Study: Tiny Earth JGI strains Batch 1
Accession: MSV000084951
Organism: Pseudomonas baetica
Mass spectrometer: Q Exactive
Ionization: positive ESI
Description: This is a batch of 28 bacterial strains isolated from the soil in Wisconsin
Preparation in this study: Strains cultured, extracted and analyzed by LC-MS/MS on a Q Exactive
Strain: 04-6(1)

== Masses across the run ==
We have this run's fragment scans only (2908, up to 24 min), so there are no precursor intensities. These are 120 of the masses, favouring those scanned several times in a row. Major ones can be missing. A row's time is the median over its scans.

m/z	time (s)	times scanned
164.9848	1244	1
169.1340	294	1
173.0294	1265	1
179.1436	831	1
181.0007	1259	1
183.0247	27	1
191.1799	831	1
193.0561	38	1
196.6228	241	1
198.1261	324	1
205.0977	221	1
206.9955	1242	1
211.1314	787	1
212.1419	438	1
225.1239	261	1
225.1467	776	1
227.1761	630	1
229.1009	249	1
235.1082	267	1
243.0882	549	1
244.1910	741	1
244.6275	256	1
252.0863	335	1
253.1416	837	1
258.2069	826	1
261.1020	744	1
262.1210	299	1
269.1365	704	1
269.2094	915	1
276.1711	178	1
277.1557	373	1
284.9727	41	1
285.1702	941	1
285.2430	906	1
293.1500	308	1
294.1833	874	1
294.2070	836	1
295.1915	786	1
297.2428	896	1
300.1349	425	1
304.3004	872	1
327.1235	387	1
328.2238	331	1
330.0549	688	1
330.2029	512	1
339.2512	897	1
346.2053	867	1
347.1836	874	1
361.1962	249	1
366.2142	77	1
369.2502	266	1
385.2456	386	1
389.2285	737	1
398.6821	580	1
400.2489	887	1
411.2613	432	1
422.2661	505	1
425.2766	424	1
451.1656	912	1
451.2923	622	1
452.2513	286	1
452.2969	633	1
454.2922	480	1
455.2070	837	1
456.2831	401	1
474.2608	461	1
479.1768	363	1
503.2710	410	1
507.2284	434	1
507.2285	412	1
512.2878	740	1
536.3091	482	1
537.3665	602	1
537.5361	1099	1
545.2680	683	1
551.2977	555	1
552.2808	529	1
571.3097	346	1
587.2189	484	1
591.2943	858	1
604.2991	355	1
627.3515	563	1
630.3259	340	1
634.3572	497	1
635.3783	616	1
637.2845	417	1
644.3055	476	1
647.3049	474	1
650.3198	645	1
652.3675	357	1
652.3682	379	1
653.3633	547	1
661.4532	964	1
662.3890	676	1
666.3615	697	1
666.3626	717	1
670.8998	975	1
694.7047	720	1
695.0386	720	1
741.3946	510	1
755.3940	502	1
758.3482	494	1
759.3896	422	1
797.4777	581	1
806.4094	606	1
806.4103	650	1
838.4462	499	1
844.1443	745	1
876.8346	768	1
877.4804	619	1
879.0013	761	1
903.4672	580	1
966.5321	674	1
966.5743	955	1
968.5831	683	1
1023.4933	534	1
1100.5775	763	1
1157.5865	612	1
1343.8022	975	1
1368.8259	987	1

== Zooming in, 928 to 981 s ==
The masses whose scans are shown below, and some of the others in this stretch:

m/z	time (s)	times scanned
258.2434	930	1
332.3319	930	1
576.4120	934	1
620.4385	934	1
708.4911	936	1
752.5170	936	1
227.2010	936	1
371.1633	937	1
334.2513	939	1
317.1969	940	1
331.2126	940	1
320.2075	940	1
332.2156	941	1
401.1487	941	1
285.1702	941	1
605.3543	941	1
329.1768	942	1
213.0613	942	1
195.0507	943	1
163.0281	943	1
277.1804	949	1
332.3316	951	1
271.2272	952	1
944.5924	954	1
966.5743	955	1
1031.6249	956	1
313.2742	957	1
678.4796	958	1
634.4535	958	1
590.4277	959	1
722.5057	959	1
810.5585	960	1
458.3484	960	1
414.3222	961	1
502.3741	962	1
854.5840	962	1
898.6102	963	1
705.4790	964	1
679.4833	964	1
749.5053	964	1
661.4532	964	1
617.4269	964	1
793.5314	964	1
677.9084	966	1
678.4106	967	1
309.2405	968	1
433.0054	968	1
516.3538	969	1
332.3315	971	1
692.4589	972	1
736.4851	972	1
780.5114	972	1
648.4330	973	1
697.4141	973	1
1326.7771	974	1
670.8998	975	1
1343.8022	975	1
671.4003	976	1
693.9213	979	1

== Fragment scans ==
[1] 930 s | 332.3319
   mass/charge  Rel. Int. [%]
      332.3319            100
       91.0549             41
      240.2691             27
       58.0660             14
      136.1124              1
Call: Fragments: 240.2691 C16H34N+, 91.0549 C7H7+, 58.0660 C3H8N+. [M]+ of C23H42N: Benzyl-dimethyl-tetradecylammonium, CCCCCCCCCCCCCC[N+](C)(C)Cc1ccccc1, or an isomer much like it.

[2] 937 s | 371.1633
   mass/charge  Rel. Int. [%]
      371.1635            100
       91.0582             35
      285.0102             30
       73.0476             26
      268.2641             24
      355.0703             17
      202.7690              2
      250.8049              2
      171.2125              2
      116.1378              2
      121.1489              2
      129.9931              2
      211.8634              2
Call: Likely siloxane background ion.

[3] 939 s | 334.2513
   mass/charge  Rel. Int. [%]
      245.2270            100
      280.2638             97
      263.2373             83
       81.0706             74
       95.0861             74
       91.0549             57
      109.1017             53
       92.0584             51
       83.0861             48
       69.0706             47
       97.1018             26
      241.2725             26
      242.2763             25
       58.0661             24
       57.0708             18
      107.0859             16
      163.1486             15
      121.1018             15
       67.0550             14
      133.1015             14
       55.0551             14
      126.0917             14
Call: Fragments with one fitting formula: 109.1017 C8H13+, 95.0861 C7H11+, 91.0549 C7H7+, 83.0861 C6H11+, 81.0706 C6H9+. No formula scored well. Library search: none.

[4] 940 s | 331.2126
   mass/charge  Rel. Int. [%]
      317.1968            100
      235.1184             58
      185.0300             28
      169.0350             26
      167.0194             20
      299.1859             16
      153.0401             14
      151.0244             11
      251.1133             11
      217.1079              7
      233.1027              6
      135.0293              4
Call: Mass differences fit CH4O to 299.1859. Ranked ion formulas (unconfirmed): C17H31O6+, score 0.47. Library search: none.

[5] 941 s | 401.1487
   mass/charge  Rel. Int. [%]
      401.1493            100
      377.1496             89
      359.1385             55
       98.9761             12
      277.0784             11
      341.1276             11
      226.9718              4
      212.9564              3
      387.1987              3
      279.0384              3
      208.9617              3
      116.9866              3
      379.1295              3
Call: Likely metal adduct ion.

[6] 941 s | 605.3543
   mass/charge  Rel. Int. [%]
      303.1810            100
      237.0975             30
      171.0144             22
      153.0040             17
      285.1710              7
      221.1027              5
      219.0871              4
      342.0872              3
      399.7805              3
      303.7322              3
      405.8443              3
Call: Ion formula probably C30H53O12+. This ion alone may not settle the call.

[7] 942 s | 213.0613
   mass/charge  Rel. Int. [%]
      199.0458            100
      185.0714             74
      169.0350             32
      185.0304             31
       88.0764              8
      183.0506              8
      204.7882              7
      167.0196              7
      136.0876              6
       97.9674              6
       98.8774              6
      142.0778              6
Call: Mass differences fit C2H4 to 185.0304. No formula scored well. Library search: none.

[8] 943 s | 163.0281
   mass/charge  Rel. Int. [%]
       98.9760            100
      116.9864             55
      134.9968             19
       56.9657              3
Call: Likely inorganic or metal-containing ion.

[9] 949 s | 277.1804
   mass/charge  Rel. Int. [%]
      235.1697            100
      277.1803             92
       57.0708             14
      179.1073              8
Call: Mass differences fit C2H2O to 235.1697. Fragment formulas: 235.1697 C15H23O2+, 57.0708 C4H9+. [M+H]+ of C17H24O3; a weak lead is (2,6-ditert-butyl-4-formylphenyl) acetate, CC(=O)Oc1c(C(C)(C)C)cc(C=O)cc1C(C)(C)C or something close to it.
Ranked candidates for C17H24O3 [M+H]+: (2,6-ditert-butyl-4-formylphenyl) acetate, CC(=O)Oc1c(C(C)(C)C)cc(C=O)cc1C(C)(C)C (0.35); (2,4-ditert-butyl-6-formylphenyl) acetate, CC(=O)Oc1c(C=O)cc(C(C)(C)C)cc1C(C)(C)C (0.05); (3,6-ditert-butyl-2-formylphenyl) acetate, CC(=O)Oc1c(C(C)(C)C)ccc(C(C)(C)C)c1C=O (0.03); CC(=O)OC=C1C=C(C(C)(C)C)C(=O)C(C(C)(C)C)=C1 (0.03); something else (0.54)

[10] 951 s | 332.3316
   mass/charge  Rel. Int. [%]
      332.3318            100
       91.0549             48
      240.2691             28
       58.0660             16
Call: Assigned product ions: 240.2691 C16H34N+, 91.0549 C7H7+, 58.0660 C3H8N+. [M]+ of C23H42N: Benzyl-dimethyl-tetradecylammonium, CCCCCCCCCCCCCC[N+](C)(C)Cc1ccccc1, or an isomer much like it.

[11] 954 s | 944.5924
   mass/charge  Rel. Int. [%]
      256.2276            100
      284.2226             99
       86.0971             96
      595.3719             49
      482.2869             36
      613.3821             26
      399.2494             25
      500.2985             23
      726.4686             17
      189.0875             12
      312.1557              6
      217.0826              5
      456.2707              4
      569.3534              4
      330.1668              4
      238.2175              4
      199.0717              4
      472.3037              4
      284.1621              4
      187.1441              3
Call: Fragments: 284.2226 C16H30NO3+, 256.2276 C15H30NO2+. Ion formula probably C45H82N7O14+.

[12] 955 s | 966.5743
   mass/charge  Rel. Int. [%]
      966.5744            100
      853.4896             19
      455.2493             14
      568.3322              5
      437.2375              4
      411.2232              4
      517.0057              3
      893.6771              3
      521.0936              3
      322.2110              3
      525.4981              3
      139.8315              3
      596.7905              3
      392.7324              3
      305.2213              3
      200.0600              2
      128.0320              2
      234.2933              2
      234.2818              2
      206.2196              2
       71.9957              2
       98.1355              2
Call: Ion formula probably C45H81N7NaO14+. This ion alone may not settle the call.

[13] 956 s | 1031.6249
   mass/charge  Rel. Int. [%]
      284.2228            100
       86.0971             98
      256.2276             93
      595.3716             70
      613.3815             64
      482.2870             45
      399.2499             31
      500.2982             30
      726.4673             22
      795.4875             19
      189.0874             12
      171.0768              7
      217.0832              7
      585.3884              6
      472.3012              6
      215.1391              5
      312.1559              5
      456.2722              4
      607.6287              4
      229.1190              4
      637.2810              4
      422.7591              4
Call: Fragments with one fitting formula: 171.0768 C7H11N2O3+, 86.0971 C5H12N+. No formula scored well. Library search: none.

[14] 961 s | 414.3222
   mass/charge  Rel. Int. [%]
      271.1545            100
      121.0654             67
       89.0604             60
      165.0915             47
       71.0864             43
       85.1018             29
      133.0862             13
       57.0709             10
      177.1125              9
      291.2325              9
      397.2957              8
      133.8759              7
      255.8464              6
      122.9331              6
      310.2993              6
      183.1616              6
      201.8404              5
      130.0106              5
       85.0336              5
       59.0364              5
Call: [M+NH4]+ of C23H40O5; a weak lead is nonoxynol 4, CCCCCCCCCc1ccc(OCCOCCOCCOCCO)cc1 or something close to it.

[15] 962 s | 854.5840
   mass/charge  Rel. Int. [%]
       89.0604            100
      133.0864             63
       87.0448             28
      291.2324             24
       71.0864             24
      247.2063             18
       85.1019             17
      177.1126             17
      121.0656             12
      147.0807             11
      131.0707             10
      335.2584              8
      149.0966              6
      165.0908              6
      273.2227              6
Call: Assigned product ions: 133.0864 C6H13O3+, 89.0604 C4H9O2+. [M+NH4]+ of C43H80O15; a weak lead is CCCCCCCCCc1ccc(OCCOCCOCCOCCOCCOCCOCCOCCOCCOCCOCCOCCOCCOCCO)cc1 or something close to it.
Ranked candidates for C43H80O15 [M+NH4]+: CCCCCCCCCc1ccc(OCCOCCOCCOCCOCCOCCOCCOCCOCCOCCOCCOCCOCCOCCO)cc1 (0.33); CCC(C)CCC(CC)c1ccc(OCCOCCOCCOCCOCCOCCOCCOCCOCCOCCOCCOCCOCCOCCO)cc1 (0.06); CCCCCCC(C)(C)c1ccc(OCCOCCOCCOCCOCCOCCOCCOCCOCCOCCOCCOCCOCCOCCO)cc1 (0.04); something else (0.57)

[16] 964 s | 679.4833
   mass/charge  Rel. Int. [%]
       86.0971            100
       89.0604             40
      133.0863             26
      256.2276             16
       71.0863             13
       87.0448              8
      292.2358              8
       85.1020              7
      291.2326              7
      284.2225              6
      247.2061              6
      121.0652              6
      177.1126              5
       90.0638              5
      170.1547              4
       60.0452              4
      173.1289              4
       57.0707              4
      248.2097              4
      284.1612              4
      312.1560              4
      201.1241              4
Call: Ion formula probably C35H68NO11+. What was isolated is the M+1 isotope of that ion.

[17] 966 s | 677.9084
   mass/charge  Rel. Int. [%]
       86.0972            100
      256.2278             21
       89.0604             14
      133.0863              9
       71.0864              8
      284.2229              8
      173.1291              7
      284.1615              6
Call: Fragments with one fitting formula: 173.1291 C8H17N2O2+, 133.0863 C6H13O3+, 89.0604 C4H9O2+, 86.0972 C5H12N+. No formula scored well. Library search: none.

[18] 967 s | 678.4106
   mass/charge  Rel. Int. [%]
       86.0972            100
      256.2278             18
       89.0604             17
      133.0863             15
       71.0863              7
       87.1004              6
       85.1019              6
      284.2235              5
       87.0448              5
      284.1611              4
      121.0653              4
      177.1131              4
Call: Fragments with one fitting formula: 133.0863 C6H13O3+, 89.0604 C4H9O2+, 87.0448 C4H7O2+, 86.0972 C5H12N+, 85.1019 C6H13+. No formula scored well. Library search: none.

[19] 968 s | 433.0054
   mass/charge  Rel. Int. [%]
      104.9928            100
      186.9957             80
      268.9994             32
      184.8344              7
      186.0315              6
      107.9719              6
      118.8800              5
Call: Reads as salt cluster ion (C10H15O10Na6+).

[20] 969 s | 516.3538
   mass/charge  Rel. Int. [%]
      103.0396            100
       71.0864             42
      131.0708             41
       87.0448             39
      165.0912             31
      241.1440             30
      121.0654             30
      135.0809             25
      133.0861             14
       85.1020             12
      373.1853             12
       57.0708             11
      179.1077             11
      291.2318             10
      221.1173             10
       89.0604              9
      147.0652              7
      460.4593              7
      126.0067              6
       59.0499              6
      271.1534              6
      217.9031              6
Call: Fragments: 131.0708 C6H11O3+, 103.0396 C4H7O3+, 87.0448 C4H7O2+, 71.0864 C5H11+. [M+NH4]+ of C27H46O8; a weak lead is CCCCCCCCCc1ccc(OCCOCCOCCOCCOCCOCC(=O)O)cc1 or something close to it.
Ranked candidates for C27H46O8 [M+NH4]+: CCCCCCCCCc1ccc(OCCOCCOCCOCCOCCOCC(=O)O)cc1 (0.34); CCCCCCC(C)(C)c1ccc(OCCOCCOCCOCCOCCOCC(=O)O)cc1 (in silico) (0.03); something else (0.63)

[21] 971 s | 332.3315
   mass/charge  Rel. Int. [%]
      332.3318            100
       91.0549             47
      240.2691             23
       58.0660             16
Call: Fragment formulas: 240.2691 C16H34N+, 91.0549 C7H7+, 58.0660 C3H8N+. [M]+ of C23H42N: Benzyl-dimethyl-tetradecylammonium, CCCCCCCCCCCCCC[N+](C)(C)Cc1ccccc1, or an isomer much like it.

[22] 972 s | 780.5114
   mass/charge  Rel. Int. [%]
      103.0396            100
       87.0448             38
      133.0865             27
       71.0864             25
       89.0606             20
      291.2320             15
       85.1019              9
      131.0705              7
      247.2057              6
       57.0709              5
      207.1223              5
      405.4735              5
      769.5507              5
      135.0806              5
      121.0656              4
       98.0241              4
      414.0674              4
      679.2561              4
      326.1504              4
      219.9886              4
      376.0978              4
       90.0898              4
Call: Assigned product ions: 133.0865 C6H13O3+, 103.0396 C4H7O3+, 87.0448 C4H7O2+. [M+NH4]+ of C39H70O14; a weak lead is CCCCCCCCCc1ccc(OCCOCCOCCOCCOCCOCCOCCOCCOCCOCCOCCOCC(=O)O)cc1 or something close to it.
Ranked candidates for C39H70O14 [M+NH4]+: CCCCCCCCCc1ccc(OCCOCCOCCOCCOCCOCCOCCOCCOCCOCCOCCOCC(=O)O)cc1 (0.43); CCC(C)CCC(CC)c1ccc(OCCOCCOCCOCCOCCOCCOCCOCCOCCOCCOCCOCC(=O)O)cc1 (0.06); something else (0.51)

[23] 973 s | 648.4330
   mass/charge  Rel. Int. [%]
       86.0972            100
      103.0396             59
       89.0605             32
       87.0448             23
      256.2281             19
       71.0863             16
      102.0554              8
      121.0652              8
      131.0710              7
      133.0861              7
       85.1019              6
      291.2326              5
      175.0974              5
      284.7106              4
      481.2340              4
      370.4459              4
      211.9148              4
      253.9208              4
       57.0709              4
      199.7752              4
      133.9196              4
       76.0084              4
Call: Peaks explained: 103.0396 C4H7O3+, 89.0605 C4H9O2+, 87.0448 C4H7O2+, 86.0972 C5H12N+. Ion formula probably C33H62NO11+.

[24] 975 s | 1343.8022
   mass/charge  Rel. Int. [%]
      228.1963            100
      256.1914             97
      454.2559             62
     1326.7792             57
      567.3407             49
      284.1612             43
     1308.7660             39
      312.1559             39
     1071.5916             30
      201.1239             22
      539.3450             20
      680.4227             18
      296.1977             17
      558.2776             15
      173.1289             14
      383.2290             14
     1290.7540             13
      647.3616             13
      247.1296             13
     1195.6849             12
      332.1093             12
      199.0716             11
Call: Mass differences fit NH3 to 1326.7792, H2O + NH3 to 1308.7660. Fragments with one fitting formula: 173.1289 C8H17N2O2+. No formula scored well. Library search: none.

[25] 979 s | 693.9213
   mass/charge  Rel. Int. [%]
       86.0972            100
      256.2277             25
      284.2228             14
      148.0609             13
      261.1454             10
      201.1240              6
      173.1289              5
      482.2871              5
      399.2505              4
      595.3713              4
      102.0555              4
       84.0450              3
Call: Fragments with one fitting formula: 148.0609 C5H10NO4+, 86.0972 C5H12N+. No formula scored well. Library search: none.

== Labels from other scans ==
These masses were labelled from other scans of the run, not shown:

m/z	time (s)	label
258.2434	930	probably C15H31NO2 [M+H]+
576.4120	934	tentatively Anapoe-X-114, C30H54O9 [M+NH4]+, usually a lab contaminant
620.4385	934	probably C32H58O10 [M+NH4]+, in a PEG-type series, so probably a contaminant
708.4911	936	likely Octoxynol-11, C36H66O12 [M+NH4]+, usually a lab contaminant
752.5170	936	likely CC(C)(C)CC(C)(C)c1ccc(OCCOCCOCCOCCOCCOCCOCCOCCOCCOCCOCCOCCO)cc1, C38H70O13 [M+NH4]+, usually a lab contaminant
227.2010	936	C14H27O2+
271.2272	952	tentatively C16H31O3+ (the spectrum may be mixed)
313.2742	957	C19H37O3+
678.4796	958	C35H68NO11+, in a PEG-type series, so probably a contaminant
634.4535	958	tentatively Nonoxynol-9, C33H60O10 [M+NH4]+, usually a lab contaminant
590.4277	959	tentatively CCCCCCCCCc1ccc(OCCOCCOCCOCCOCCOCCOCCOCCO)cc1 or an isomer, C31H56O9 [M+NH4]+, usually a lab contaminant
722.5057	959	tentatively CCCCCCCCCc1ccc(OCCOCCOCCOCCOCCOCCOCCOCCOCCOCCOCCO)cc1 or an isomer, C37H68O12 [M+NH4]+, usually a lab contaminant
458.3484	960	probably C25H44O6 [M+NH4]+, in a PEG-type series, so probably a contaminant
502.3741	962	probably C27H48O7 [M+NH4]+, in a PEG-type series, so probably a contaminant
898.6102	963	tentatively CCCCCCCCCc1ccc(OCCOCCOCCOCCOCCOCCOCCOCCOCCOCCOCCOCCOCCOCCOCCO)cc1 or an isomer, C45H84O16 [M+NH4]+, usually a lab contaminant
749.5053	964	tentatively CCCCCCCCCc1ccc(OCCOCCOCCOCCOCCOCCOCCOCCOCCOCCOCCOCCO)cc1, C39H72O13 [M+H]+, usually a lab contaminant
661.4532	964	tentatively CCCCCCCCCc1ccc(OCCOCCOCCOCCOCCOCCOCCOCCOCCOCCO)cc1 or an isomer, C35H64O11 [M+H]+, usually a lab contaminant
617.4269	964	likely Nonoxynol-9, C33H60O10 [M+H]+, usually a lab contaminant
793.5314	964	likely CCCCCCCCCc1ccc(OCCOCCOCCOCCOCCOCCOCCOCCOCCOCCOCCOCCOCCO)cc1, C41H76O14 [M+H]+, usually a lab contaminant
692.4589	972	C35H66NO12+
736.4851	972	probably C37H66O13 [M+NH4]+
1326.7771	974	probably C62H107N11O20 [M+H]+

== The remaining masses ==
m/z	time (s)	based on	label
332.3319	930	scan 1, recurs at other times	Benzyl-dimethyl-tetradecylammonium or an isomer, C23H42N [M]+, usually a lab contaminant (perhaps background, or a peak's tail)
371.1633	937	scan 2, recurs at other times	probably a siloxane background ion (perhaps background, or a peak's tail)
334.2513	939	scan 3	not assigned
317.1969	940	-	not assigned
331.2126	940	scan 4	not assigned
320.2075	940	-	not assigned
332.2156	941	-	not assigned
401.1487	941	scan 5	probably a metal adduct ion
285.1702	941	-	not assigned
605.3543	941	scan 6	tentatively C30H53O12+
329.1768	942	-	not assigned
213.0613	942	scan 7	not assigned
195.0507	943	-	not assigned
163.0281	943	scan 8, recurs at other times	probably an inorganic or metal-containing ion (perhaps background, or a peak's tail)
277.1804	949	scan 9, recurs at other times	tentatively (2,6-ditert-butyl-4-formylphenyl) acetate or an isomer, C17H24O3 [M+H]+, usually a lab contaminant (perhaps background, or a peak's tail)
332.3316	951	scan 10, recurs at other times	Benzyl-dimethyl-tetradecylammonium or an isomer, C23H42N [M]+, usually a lab contaminant (perhaps background, or a peak's tail)
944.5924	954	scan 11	tentatively C45H82N7O14+
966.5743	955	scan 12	tentatively C45H81N7NaO14+
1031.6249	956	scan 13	not assigned
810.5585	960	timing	probably [M+NH4]+ of the molecule that gives 793.5314 (C41H76O14), usually a lab contaminant
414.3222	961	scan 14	tentatively nonoxynol 4 or an isomer, C23H40O5 [M+NH4]+, usually a lab contaminant
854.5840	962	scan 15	tentatively CCCCCCCCCc1ccc(OCCOCCOCCOCCOCCOCCOCCOCCOCCOCCOCCOCCOCCOCCO)cc1 or an isomer, C43H80O15 [M+NH4]+, usually a lab contaminant
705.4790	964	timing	probably [M+H]+ of the molecule that gives 722.5057 (C37H68O12), usually a lab contaminant
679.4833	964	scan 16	perhaps an isotope peak of C35H68NO11+
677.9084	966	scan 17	not assigned
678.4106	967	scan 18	not assigned
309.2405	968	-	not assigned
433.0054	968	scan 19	probably a salt cluster ion
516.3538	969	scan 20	tentatively CCCCCCCCCc1ccc(OCCOCCOCCOCCOCCOCC(=O)O)cc1 or an isomer, C27H46O8 [M+NH4]+, usually a lab contaminant
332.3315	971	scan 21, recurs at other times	Benzyl-dimethyl-tetradecylammonium or an isomer, C23H42N [M]+, usually a lab contaminant (perhaps background, or a peak's tail)
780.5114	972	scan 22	tentatively CCCCCCCCCc1ccc(OCCOCCOCCOCCOCCOCCOCCOCCOCCOCCOCCOCC(=O)O)cc1 or an isomer, C39H70O14 [M+NH4]+, usually a lab contaminant
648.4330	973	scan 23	tentatively C33H62NO11+
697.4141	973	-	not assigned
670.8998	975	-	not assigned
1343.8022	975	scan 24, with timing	probably [M+NH4]+ of the molecule that gives 1326.7771 (C62H107N11O20)
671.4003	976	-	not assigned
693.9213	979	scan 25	not assigned

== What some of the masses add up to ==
- At 959 s, 2 masses probably come from one molecule, tentatively CCCCCCCCCc1ccc(OCCOCCOCCOCCOCCOCCOCCOCCOCCOCCOCCO)cc1 or an isomer (C37H68O12), usually a lab contaminant: 722.5057 [M+NH4]+ and 705.4790 [M+H]+.
- At 964 s, 2 masses probably come from one molecule, likely CCCCCCCCCc1ccc(OCCOCCOCCOCCOCCOCCOCCOCCOCCOCCOCCOCCOCCO)cc1 (C41H76O14), usually a lab contaminant: 793.5314 [M+H]+ and 810.5585 [M+NH4]+.
- At 974 s, 2 masses probably come from one molecule, C62H107N11O20: 1326.7771 [M+H]+ and 1343.8022 [M+NH4]+.